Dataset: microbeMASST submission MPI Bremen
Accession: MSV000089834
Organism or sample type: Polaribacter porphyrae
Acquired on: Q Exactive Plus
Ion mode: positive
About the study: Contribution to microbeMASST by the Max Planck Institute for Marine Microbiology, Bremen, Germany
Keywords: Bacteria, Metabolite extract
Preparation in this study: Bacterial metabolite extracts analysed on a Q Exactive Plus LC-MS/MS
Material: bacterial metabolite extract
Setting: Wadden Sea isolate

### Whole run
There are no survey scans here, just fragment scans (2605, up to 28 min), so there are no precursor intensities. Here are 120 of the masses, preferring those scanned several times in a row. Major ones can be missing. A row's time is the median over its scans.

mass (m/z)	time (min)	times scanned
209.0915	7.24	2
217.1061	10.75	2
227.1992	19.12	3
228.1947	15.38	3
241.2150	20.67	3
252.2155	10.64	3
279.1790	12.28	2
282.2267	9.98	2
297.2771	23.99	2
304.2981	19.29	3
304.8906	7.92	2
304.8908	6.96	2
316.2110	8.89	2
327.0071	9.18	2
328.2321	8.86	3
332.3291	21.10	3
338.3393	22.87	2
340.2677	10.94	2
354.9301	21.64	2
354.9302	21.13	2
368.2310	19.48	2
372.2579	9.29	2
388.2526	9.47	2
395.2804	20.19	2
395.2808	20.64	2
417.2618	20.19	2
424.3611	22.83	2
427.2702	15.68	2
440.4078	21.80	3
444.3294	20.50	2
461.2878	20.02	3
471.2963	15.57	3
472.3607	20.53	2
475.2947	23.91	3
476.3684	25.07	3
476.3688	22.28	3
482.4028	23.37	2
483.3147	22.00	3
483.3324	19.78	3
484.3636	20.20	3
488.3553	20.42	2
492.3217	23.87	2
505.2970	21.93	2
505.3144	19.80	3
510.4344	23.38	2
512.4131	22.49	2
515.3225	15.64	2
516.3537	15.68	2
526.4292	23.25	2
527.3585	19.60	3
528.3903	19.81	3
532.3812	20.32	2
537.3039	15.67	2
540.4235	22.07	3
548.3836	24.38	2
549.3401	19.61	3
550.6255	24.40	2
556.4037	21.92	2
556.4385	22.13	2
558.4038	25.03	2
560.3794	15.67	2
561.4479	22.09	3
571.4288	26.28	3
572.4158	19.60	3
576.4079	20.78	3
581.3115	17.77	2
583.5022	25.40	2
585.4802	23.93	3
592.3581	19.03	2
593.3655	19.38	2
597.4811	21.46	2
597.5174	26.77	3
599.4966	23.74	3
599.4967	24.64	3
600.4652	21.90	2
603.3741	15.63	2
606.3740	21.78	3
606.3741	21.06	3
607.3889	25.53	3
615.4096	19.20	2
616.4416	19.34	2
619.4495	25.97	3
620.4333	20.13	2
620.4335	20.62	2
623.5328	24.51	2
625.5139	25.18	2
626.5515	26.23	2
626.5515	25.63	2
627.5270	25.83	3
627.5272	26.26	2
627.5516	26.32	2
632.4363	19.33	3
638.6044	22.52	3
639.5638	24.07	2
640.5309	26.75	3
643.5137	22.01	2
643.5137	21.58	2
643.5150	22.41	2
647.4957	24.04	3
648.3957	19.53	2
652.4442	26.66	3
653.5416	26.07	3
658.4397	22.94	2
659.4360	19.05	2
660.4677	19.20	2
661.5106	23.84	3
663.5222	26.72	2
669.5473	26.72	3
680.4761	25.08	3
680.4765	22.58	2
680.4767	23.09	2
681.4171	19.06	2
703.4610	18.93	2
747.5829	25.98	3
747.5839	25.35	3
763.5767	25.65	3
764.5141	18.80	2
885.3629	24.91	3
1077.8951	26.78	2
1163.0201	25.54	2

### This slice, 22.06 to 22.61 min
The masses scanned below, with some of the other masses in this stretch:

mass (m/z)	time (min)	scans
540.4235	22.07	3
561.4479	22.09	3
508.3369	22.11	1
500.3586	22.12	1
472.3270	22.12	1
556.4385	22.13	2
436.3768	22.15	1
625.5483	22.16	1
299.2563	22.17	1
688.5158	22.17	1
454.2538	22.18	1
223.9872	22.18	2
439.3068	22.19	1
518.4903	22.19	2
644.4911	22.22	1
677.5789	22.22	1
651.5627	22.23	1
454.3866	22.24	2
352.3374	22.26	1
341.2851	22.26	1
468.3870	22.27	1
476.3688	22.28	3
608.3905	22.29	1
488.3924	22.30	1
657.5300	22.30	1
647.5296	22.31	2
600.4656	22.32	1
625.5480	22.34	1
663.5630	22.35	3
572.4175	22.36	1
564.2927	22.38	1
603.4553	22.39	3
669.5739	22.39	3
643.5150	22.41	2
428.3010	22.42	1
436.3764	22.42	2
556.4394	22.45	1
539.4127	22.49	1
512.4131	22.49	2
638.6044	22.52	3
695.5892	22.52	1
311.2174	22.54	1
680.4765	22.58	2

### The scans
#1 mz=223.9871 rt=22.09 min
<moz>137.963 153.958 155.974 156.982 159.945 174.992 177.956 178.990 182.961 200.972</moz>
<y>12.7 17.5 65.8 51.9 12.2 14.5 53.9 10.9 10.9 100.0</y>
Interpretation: Reads as inorganic or metal-containing ion.

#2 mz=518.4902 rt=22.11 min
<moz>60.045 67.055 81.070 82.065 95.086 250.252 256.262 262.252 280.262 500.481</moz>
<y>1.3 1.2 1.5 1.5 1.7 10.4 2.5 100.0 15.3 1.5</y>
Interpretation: The ion is C34H64NO2+.
Fragment ions:
- 250.252 C17H32N+
- 262.252 C18H32N+
- 280.262 C18H34NO+

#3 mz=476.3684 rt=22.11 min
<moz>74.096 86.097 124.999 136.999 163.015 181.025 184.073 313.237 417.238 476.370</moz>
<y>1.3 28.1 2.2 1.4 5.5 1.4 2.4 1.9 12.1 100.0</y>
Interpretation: A weak lead: Cer 27:2;O3, C27H51NO4, [M+Na]+. This ion alone may not settle the call.
Fragment ions:
- 74.096 C4H12N+
- 86.097 C5H12N+
- 313.237 C18H33O4+
- 476.370 precursor

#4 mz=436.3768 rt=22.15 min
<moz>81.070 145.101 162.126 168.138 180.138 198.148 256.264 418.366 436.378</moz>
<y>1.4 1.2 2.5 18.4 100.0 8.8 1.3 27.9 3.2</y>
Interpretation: Likely the lipid Cer 27:3;O2 (C27H49NO3, [M+H]+).
Fragment ions:
- 168.138 C10H18NO+
- 180.138 C11H18NO+
- 198.148 C11H20NO2+
- 418.366 C27H48NO2+ loss of H2O
- 436.378 precursor

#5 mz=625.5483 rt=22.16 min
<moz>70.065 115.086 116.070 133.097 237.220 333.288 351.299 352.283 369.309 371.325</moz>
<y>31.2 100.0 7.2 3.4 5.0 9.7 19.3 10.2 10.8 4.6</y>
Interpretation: [M+H]+ of C37H72N2O5; a weak lead is CCCCCCCCCCCCCCCC(=O)OC(CCCCCCCCCCCCC)CC(=O)NC(CCCN)C(=O)O or something close to it. Class: Carboxylic acids and derivatives.
Fragment ions:
- 70.065 C4H8N+
- 115.086 C5H11N2O+
- 116.070 C5H10NO2+
- 237.220 C16H29O+
- 351.299 C21H39N2O2+
- 352.283 C21H38NO3+
- 369.309 C21H41N2O3+
- 371.325 C21H43N2O3+
Structure candidates for C37H72N2O5 [M+H]+, most likely first:
- CCCCCCCCCCCCCCCC(=O)OC(CCCCCCCCCCCCC)CC(=O)NC(CCCN)C(=O)O, p=0.42
- CCCCCCCCCCCCCCCC(=O)OC(CCCCCCCC)CCCCCCC(=O)NC(CCCN)C(=O)O, p=0.04
- other, p=0.54

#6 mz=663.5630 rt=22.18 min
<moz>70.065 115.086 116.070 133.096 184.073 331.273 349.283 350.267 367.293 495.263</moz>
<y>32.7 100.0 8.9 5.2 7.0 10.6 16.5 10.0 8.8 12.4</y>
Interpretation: [M+H]+ of C40H74N2O5; a weak lead is CCCCCCC=CC(CCCCCCC(=O)NC(CCCN)C(=O)O)OC(=O)CCCCCCCC=CCCCCCCCCC or something close to it.
Fragment ions:
- 70.065 C4H8N+
- 115.086 C5H11N2O+
- 116.070 C5H10NO2+
- 133.096 C5H13N2O2+
- 331.273 C21H35N2O+
- 349.283 C21H37N2O2+
Structure candidates for C40H74N2O5 [M+H]+, most likely first:
- CCCCCCC=CC(CCCCCCC(=O)NC(CCCN)C(=O)O)OC(=O)CCCCCCCC=CCCCCCCCCC, p=0.41
- CCCC=CCC=CCCCCCCCC(=O)OC(CCCCCCCCCC)CCCCCCCC(=O)NC(CCCN)C(=O)O, p=0.03
- CCCCCCC=CCC=CCCCCCCCCCC(=O)OC(CCCCCC)CCCCCCC(=O)NC(CCCN)C(=O)O, p=0.03
- other, p=0.53

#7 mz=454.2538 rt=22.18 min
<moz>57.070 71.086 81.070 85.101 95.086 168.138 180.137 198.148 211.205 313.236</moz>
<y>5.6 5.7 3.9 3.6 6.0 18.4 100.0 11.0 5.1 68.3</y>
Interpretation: Ion C20H41NO8P+, likely [M+H]+ of C20H40NO8P; structure open. Class: Glycerophospholipids.
Fragment ions:
- 57.070 C4H9+
- 71.086 C5H11+
- 95.086 C7H11+
- 168.138 C10H18NO+
- 180.137 C11H18NO+
- 198.148 C11H20NO2+
- 211.205 C14H27O+
- 313.236 C18H33O4+
Structure candidates for C20H40NO8P [M+H]+, most likely first:
- CCCCCCCCCCCCCC(=O)OCC(COP(=O)(O)OCCN)OC=O (in silico), p=0.14
- other, p=0.86

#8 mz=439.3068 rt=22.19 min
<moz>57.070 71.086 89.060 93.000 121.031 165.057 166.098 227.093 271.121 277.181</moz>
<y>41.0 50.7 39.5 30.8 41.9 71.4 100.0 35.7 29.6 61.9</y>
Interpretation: By mass alone: 89.060 C4H9O2+, 71.086 C5H11+. Often a marker: 89.060 (polyethylene glycol unit); isomers are possible.

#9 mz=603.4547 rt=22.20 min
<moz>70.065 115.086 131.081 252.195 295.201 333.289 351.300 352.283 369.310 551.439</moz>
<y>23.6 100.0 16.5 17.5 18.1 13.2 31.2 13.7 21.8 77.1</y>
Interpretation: Formula candidates: C32H63N2O8+ 0.44. By mass alone: 131.081 C5H11N2O2+, 115.086 C5H11N2O+, 70.065 C4H8N+. Often a marker: 70.065 (proline immonium); isomers are possible.

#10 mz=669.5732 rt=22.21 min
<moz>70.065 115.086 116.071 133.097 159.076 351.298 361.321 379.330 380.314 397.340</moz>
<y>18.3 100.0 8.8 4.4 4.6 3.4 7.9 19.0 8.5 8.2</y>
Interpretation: Ion C39H77N2O6+, likely [M+H]+ of C39H76N2O6; structure open. Class: Carboxylic acids and derivatives.
Fragment ions:
- 70.065 C4H8N+
- 115.086 C5H11N2O+
- 116.071 C5H10NO2+
- 133.097 C5H13N2O2+
- 159.076 C6H11N2O3+
- 361.321 C23H41N2O+
- 379.330 C23H43N2O2+
- 380.314 C23H42NO3+
- 397.340 C23H45N2O3+
Structure candidates for C39H76N2O6 [M+H]+, most likely first:
- CCCCCCCCCCCCCCCC(CC(=O)NC(CCCN)C(=O)O)OC(=O)CC(O)CCCCCCCCCCCCC (in silico), p=0.06
- CC(C)CCCCCCCCCCCC(O)CC(=O)OC(CCCCCCCCCCCC(C)C)CC(=O)NC(CCCN)C(=O)O (in silico), p=0.04
- other, p=0.90

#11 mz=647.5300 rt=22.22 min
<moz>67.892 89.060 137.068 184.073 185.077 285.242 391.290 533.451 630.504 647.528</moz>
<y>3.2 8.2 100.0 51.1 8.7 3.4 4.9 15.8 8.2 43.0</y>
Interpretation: Formula candidates: C37H72N2NaO5+ 0.19. By mass alone: 89.060 C4H9O2+.

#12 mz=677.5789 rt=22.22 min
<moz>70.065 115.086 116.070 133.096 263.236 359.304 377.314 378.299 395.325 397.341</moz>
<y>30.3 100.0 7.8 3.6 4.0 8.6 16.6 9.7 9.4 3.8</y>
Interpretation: Ion C41H77N2O5+, likely [M+H]+ of C41H76N2O5; structure open. Class: Carboxylic acids and derivatives.
Fragment ions:
- 70.065 C4H8N+
- 115.086 C5H11N2O+
- 116.070 C5H10NO2+
- 263.236 C18H31O+
- 359.304 C23H39N2O+
- 377.314 C23H41N2O2+
- 378.299 C23H40NO3+
- 395.325 C23H43N2O3+
Structure candidates for C41H76N2O5 [M+H]+, most likely first:
- CCCCCCCCC=CCCCCCCCC(=O)OC(C=CCCCCCCCC)CCCCCCC(=O)NC(CCCN)C(=O)O, p=0.06
- CCCCCCCCC=CCCCCCCCC(=O)OC(CCCCCC=CCCCCCCCC)CC(=O)NC(CCCN)C(=O)O (in silico), p=0.05
- other, p=0.89

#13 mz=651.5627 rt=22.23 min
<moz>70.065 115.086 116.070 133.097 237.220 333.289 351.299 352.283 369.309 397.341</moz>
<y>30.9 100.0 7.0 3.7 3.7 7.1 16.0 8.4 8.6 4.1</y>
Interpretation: Ion C39H75N2O5+, likely [M+H]+ of C39H74N2O5; structure open. Class: Carboxylic acids and derivatives.
Fragment ions:
- 70.065 C4H8N+
- 115.086 C5H11N2O+
- 116.070 C5H10NO2+
- 333.289 C21H37N2O+
- 351.299 C21H39N2O2+
- 352.283 C21H38NO3+
- 369.309 C21H41N2O3+
- 397.341 C23H45N2O3+
Structure candidates for C39H74N2O5 [M+H]+, most likely first:
- CCCCCCCCC=CCCCCCCCC(=O)OC(CCCCCCCCCCCCC)CC(=O)NC(CCCN)C(=O)O (in silico), p=0.09
- CCCCCCCCC=CCCCCCCCC(=O)OC(CCCCCCCC)CCCCCCC(=O)NC(CCCN)C(=O)O, p=0.07
- other, p=0.84

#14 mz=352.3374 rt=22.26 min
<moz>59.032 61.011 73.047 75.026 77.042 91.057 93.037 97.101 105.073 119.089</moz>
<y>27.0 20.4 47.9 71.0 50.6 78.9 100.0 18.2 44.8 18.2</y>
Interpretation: By mass alone: 97.101 C7H13+.

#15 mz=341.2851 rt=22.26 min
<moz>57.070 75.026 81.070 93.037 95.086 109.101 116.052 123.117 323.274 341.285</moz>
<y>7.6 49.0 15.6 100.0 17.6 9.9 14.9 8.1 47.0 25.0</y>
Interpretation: By mass alone: 123.117 C9H15+, 109.101 C8H13+, 95.086 C7H11+, 81.070 C6H9+.

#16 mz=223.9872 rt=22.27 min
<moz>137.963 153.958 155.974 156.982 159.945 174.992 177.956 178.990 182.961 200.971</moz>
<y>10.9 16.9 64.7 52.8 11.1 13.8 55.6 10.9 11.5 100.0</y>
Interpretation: Reads as inorganic or metal-containing ion.

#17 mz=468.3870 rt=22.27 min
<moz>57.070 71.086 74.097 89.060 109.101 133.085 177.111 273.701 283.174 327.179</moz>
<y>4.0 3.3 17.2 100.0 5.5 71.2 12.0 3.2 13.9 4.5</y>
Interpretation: Ion C24H54NO7+, likely [M+NH4]+ of C24H50O7; structure open. Class: Organooxygen compounds.
Fragment ions:
- 57.070 C4H9+
- 109.101 C8H13+
- 283.174 C12H27O7+
Structure candidates for C24H50O7 [M+NH4]+, most likely first:
- Hexaethylene glycol monododecyl ether, CCCCCCCCCCCCOCCOCCOCCOCCOCCOCCO, p=0.15
- CCCCCCCCCCC(C)OCCOCCOCCOCCOCCOCCO (in silico), p=0.05
- CCCCCCCC(CCCC)OCCOCCOCCOCCOCCOCCO, p=0.04
- other, p=0.76

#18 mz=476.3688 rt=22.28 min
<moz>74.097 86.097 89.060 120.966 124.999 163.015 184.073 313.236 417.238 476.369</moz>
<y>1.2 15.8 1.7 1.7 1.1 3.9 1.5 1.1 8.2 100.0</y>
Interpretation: A weak lead: Cer 27:2;O3, C27H51NO4, [M+Na]+. This ion alone may not settle the call.
Fragment ions:
- 74.097 C4H12N+
- 86.097 C5H12N+
- 313.236 C18H33O4+
- 476.369 precursor

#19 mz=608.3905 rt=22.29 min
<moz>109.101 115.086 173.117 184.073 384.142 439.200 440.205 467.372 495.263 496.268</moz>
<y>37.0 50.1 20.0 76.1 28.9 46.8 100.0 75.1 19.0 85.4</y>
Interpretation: The ion is C30H59NO9P+.
Fragment ions:
- 109.101 C8H13+
- 173.117 C9H17O3+
- 184.073 C5H15NO4P+
- 384.142 C14H27NO9P+
- 467.372 C28H51O5+
- 496.268 C22H43NO9P+

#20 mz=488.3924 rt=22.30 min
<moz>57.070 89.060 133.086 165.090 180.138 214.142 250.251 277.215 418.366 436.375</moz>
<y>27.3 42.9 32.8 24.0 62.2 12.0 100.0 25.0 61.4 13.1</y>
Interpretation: By mass alone: 133.086 C6H13O3+, 89.060 C4H9O2+. Often a marker: 133.086 (polyethylene glycol unit), 89.060 (polyethylene glycol unit); isomers are possible.

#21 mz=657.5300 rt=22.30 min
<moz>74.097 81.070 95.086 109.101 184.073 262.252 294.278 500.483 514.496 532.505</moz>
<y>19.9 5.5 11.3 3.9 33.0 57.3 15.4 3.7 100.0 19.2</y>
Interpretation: Tentative composition C37H74N2O5P+.
Fragment ions:
- 74.097 C4H12N+
- 81.070 C6H9+
- 95.086 C7H11+
- 184.073 C5H15NO4P+
- 262.252 C18H32N+
- 294.278 C19H36NO+
- 514.496 C35H64NO+
Structure candidates for C37H73N2O5P [M+H]+, most likely first:
- CCCCCCCCCC=CCCC=CC(O)C(COP(=O)(O)CCN)NC(=O)CCCCCCCCCCCCCCCC (in silico), p=0.16
- other, p=0.84

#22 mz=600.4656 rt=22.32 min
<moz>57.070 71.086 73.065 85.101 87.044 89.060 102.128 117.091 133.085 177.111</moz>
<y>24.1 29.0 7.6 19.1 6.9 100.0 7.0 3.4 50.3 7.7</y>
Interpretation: The ion is C30H66NO10+.
Fragment ions:
- 57.070 C4H9+
- 71.086 C5H11+
- 73.065 C4H9O+
- 85.101 C6H13+
- 87.044 C4H7O2+
- 89.060 C4H9O2+
- 133.085 C6H13O3+
- 177.111 C8H17O4+

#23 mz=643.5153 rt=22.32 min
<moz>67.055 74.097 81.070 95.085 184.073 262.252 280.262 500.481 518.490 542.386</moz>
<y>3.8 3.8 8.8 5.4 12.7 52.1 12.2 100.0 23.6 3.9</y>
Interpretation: [M+H]+ of C36H71N2O5P; a weak lead is CCCCCCCCCC=CCCC=CC(O)C(COP(=O)(O)CCN)NC(=O)CCCCCCCCCCCCCCC or something close to it.
Fragment ions:
- 81.070 C6H9+
- 95.085 C7H11+
- 184.073 C5H15NO4P+
- 262.252 C18H32N+
- 280.262 C18H34NO+
- 500.481 C34H62NO+
Structure candidates for C36H71N2O5P [M+H]+, most likely first:
- CCCCCCCCCC=CCCC=CC(O)C(COP(=O)(O)CCN)NC(=O)CCCCCCCCCCCCCCC, p=0.30
- other, p=0.70

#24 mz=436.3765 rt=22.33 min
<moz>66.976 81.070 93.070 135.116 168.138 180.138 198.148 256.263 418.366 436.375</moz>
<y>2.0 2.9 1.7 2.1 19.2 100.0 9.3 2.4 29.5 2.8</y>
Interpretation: Tentative composition C27H50NO3+.
Fragment ions:
- 168.138 C10H18NO+
- 180.138 C11H18NO+
- 198.148 C11H20NO2+
- 418.366 C27H48NO2+ loss of H2O
- 436.375 precursor

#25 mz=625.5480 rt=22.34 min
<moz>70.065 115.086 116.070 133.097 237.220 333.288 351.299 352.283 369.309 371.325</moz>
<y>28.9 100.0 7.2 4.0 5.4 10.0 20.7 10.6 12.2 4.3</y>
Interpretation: [M+H]+ of C37H72N2O5; a weak lead is CCCCCCCCCCCCCCCC(=O)OC(CCCCCCCCCCCCC)CC(=O)NC(CCCN)C(=O)O or something close to it. Class: Carboxylic acids and derivatives.
Fragment ions:
- 70.065 C4H8N+
- 115.086 C5H11N2O+
- 116.070 C5H10NO2+
- 133.097 C5H13N2O2+
- 237.220 C16H29O+
- 333.288 C21H37N2O+
- 351.299 C21H39N2O2+
- 352.283 C21H38NO3+
- 369.309 C21H41N2O3+
Structure candidates for C37H72N2O5 [M+H]+, most likely first:
- CCCCCCCCCCCCCCCC(=O)OC(CCCCCCCCCCCCC)CC(=O)NC(CCCN)C(=O)O, p=0.42
- CCCCCCCCCCCCCCCC(=O)OC(CCCCCCCC)CCCCCCC(=O)NC(CCCN)C(=O)O, p=0.04
- other, p=0.54

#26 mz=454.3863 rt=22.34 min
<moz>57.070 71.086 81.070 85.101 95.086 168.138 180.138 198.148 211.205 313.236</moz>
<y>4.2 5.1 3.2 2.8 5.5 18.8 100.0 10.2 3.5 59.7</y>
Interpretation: Tentative composition C27H52NO4+.
Fragment ions:
- 57.070 C4H9+
- 71.086 C5H11+
- 95.086 C7H11+
- 168.138 C10H18NO+
- 180.138 C11H18NO+
- 198.148 C11H20NO2+
- 313.236 C18H33O4+

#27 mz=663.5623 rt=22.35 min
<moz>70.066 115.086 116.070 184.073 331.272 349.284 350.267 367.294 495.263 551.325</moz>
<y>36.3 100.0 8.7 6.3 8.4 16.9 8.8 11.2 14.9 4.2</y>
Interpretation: [M+H]+ of C40H74N2O5; a weak lead is CCCCCCC=CC(CCCCCCC(=O)NC(CCCN)C(=O)O)OC(=O)CCCCCCCC=CCCCCCCCCC or something close to it.
Fragment ions:
- 70.066 C4H8N+
- 115.086 C5H11N2O+
- 116.070 C5H10NO2+
- 349.284 C21H37N2O2+
- 367.294 C21H39N2O3+
Structure candidates for C40H74N2O5 [M+H]+, most likely first:
- CCCCCCC=CC(CCCCCCC(=O)NC(CCCN)C(=O)O)OC(=O)CCCCCCCC=CCCCCCCCCC, p=0.41
- CCCC=CCC=CCCCCCCCC(=O)OC(CCCCCCCCCC)CCCCCCCC(=O)NC(CCCN)C(=O)O, p=0.03
- CCCCCCC=CCC=CCCCCCCCCCC(=O)OC(CCCCCC)CCCCCCC(=O)NC(CCCN)C(=O)O, p=0.03
- other, p=0.53

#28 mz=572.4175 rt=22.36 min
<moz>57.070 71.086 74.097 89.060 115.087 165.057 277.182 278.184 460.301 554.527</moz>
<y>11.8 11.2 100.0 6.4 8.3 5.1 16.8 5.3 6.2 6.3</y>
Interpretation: By mass alone: 115.087 C5H11N2O+, 89.060 C4H9O2+, 74.097 C4H12N+, 71.086 C5H11+.

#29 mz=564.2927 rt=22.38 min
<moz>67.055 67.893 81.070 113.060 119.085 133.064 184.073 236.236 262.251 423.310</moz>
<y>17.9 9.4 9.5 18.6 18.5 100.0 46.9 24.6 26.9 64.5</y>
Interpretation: By mass alone: 119.085 C9H11+, 113.060 C6H9O2+, 81.070 C6H9+, 67.055 C5H7+.

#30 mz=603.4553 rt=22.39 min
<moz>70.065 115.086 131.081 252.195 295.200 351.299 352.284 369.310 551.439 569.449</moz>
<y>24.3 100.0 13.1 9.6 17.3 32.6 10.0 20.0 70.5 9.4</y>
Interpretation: By mass alone: 131.081 C5H11N2O2+, 115.086 C5H11N2O+, 70.065 C4H8N+. Often a marker: 70.065 (proline immonium); isomers are possible.

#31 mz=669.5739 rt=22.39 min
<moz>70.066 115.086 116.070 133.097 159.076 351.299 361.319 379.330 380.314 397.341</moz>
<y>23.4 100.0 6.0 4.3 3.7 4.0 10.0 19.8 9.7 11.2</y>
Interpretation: Ion C39H77N2O6+, likely [M+H]+ of C39H76N2O6; structure open.
Fragment ions:
- 70.066 C4H8N+
- 115.086 C5H11N2O+
- 116.070 C5H10NO2+
- 133.097 C5H13N2O2+
- 361.319 C23H41N2O+
- 380.314 C23H42NO3+
- 397.341 C23H45N2O3+
Structure candidates for C39H76N2O6 [M+H]+, most likely first:
- CCCCCCCCCCCCCCCC(CC(=O)NC(CCCN)C(=O)O)OC(=O)CC(O)CCCCCCCCCCCCC (in silico), p=0.06
- CC(C)CCCCCCCCCCCC(O)CC(=O)OC(CCCCCCCCCCCC(C)C)CC(=O)NC(CCCN)C(=O)O (in silico), p=0.04
- other, p=0.90

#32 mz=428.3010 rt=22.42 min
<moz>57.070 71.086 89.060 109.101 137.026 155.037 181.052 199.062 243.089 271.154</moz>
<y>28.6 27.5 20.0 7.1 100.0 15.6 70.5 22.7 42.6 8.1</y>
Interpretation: Formula candidates: C22H43N3O3P+ 0.10. By mass alone: 109.101 C8H13+, 89.060 C4H9O2+, 71.086 C5H11+, 57.070 C4H9+. Often a marker: 89.060 (polyethylene glycol unit); isomers are possible.

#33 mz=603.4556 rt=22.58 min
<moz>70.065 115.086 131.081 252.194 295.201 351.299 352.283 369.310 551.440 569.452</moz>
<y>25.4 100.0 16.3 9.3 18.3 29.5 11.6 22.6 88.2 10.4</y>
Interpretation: Formula candidates: C32H63N2O8+ 0.21. By mass alone: 131.081 C5H11N2O2+, 115.086 C5H11N2O+, 70.065 C4H8N+. Often a marker: 70.065 (proline immonium); isomers are possible.

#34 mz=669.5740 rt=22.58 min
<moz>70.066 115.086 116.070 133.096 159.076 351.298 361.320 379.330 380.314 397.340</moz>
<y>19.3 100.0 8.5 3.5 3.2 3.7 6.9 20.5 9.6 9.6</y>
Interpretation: Ion C39H77N2O6+, likely [M+H]+ of C39H76N2O6; structure open. Class: Carboxylic acids and derivatives.
Fragment ions:
- 70.066 C4H8N+
- 115.086 C5H11N2O+
- 116.070 C5H10NO2+
- 361.320 C23H41N2O+
- 379.330 C23H43N2O2+
- 380.314 C23H42NO3+
- 397.340 C23H45N2O3+
Structure candidates for C39H76N2O6 [M+H]+, most likely first:
- CCCCCCCCCCCCCCCC(CC(=O)NC(CCCN)C(=O)O)OC(=O)CC(O)CCCCCCCCCCCCC (in silico), p=0.06
- CC(C)CCCCCCCCCCCC(O)CC(=O)OC(CCCCCCCCCCCC(C)C)CC(=O)NC(CCCN)C(=O)O (in silico), p=0.04
- other, p=0.90

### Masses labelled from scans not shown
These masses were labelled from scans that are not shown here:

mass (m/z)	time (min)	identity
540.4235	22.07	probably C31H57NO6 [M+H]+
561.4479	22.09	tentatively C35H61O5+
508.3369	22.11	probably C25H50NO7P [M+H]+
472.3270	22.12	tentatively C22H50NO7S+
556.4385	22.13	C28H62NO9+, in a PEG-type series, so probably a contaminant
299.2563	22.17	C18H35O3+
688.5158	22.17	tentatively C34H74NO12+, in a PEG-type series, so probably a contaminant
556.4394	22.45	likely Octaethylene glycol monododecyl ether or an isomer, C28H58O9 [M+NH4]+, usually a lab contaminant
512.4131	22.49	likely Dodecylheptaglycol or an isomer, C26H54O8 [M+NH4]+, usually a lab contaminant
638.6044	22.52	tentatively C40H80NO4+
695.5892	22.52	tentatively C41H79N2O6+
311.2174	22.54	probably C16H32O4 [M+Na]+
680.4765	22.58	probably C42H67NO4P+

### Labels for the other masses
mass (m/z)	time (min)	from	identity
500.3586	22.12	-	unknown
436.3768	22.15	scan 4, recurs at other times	likely Cer 27:3;O2, C27H49NO3 [M+H]+ (perhaps background, or a peak's tail)
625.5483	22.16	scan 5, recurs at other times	tentatively CCCCCCCCCCCCCCCC(=O)OC(CCCCCCCCCCCCC)CC(=O)NC(CCCN)C(=O)O or an isomer, C37H72N2O5 [M+H]+ (perhaps background, or a peak's tail)
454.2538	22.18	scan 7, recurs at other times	probably C20H40NO8P [M+H]+ (perhaps background, or a peak's tail)
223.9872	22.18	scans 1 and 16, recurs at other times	probably an inorganic or metal-containing ion (perhaps background, or a peak's tail)
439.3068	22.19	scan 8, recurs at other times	unknown (perhaps background, or a peak's tail)
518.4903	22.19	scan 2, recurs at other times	C34H64NO2+ (perhaps background, or a peak's tail)
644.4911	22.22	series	likely a PEG-type polymer or detergent, one of a series 44.026 Da apart in neutral mass
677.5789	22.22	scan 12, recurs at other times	probably C41H76N2O5 [M+H]+ (perhaps background, or a peak's tail)
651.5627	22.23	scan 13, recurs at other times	probably C39H74N2O5 [M+H]+ (perhaps background, or a peak's tail)
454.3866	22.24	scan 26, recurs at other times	tentatively C27H52NO4+ (perhaps background, or a peak's tail)
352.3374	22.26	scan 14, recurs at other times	unknown (perhaps background, or a peak's tail)
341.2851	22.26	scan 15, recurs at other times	unknown (perhaps background, or a peak's tail)
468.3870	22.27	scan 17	probably C24H50O7 [M+NH4]+, in a PEG-type series, so probably a contaminant
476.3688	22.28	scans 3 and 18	tentatively Cer 27:2;O3, C27H51NO4 [M+Na]+
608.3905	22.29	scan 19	C30H59NO9P+
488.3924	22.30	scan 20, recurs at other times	unknown (perhaps background, or a peak's tail)
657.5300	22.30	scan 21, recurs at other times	tentatively C37H74N2O5P+ (perhaps background, or a peak's tail)
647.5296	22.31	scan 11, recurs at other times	unknown (perhaps background, or a peak's tail)
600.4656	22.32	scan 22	C30H66NO10+, in a PEG-type series, so probably a contaminant
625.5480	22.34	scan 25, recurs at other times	tentatively CCCCCCCCCCCCCCCC(=O)OC(CCCCCCCCCCCCC)CC(=O)NC(CCCN)C(=O)O or an isomer, C37H72N2O5 [M+H]+ (perhaps background, or a peak's tail)
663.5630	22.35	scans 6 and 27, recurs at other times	tentatively CCCCCCC=CC(CCCCCCC(=O)NC(CCCN)C(=O)O)OC(=O)CCCCCCCC=CCCCCCCCCC or an isomer, C40H74N2O5 [M+H]+ (perhaps background, or a peak's tail)
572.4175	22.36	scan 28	unknown
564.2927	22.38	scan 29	unknown
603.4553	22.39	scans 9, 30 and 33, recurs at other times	unknown (perhaps background, or a peak's tail)
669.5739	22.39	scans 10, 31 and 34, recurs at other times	probably C39H76N2O6 [M+H]+ (perhaps background, or a peak's tail)
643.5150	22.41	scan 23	tentatively CCCCCCCCCC=CCCC=CC(O)C(COP(=O)(O)CCN)NC(=O)CCCCCCCCCCCCCCC or an isomer, C36H71N2O5P [M+H]+
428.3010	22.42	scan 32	unknown
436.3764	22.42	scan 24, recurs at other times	tentatively C27H50NO3+ (perhaps background, or a peak's tail)
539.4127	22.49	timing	probably [M+H]+ of the molecule that gives 556.4394 (likely Octaethylene glycol monododecyl ether or an isomer), usually a lab contaminant

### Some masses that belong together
- At 22.45 min, 2 masses probably come from one molecule, likely Octaethylene glycol monododecyl ether or an isomer (C28H58O9), usually a lab contaminant: 556.4394 [M+NH4]+ and 539.4127 [M+H]+.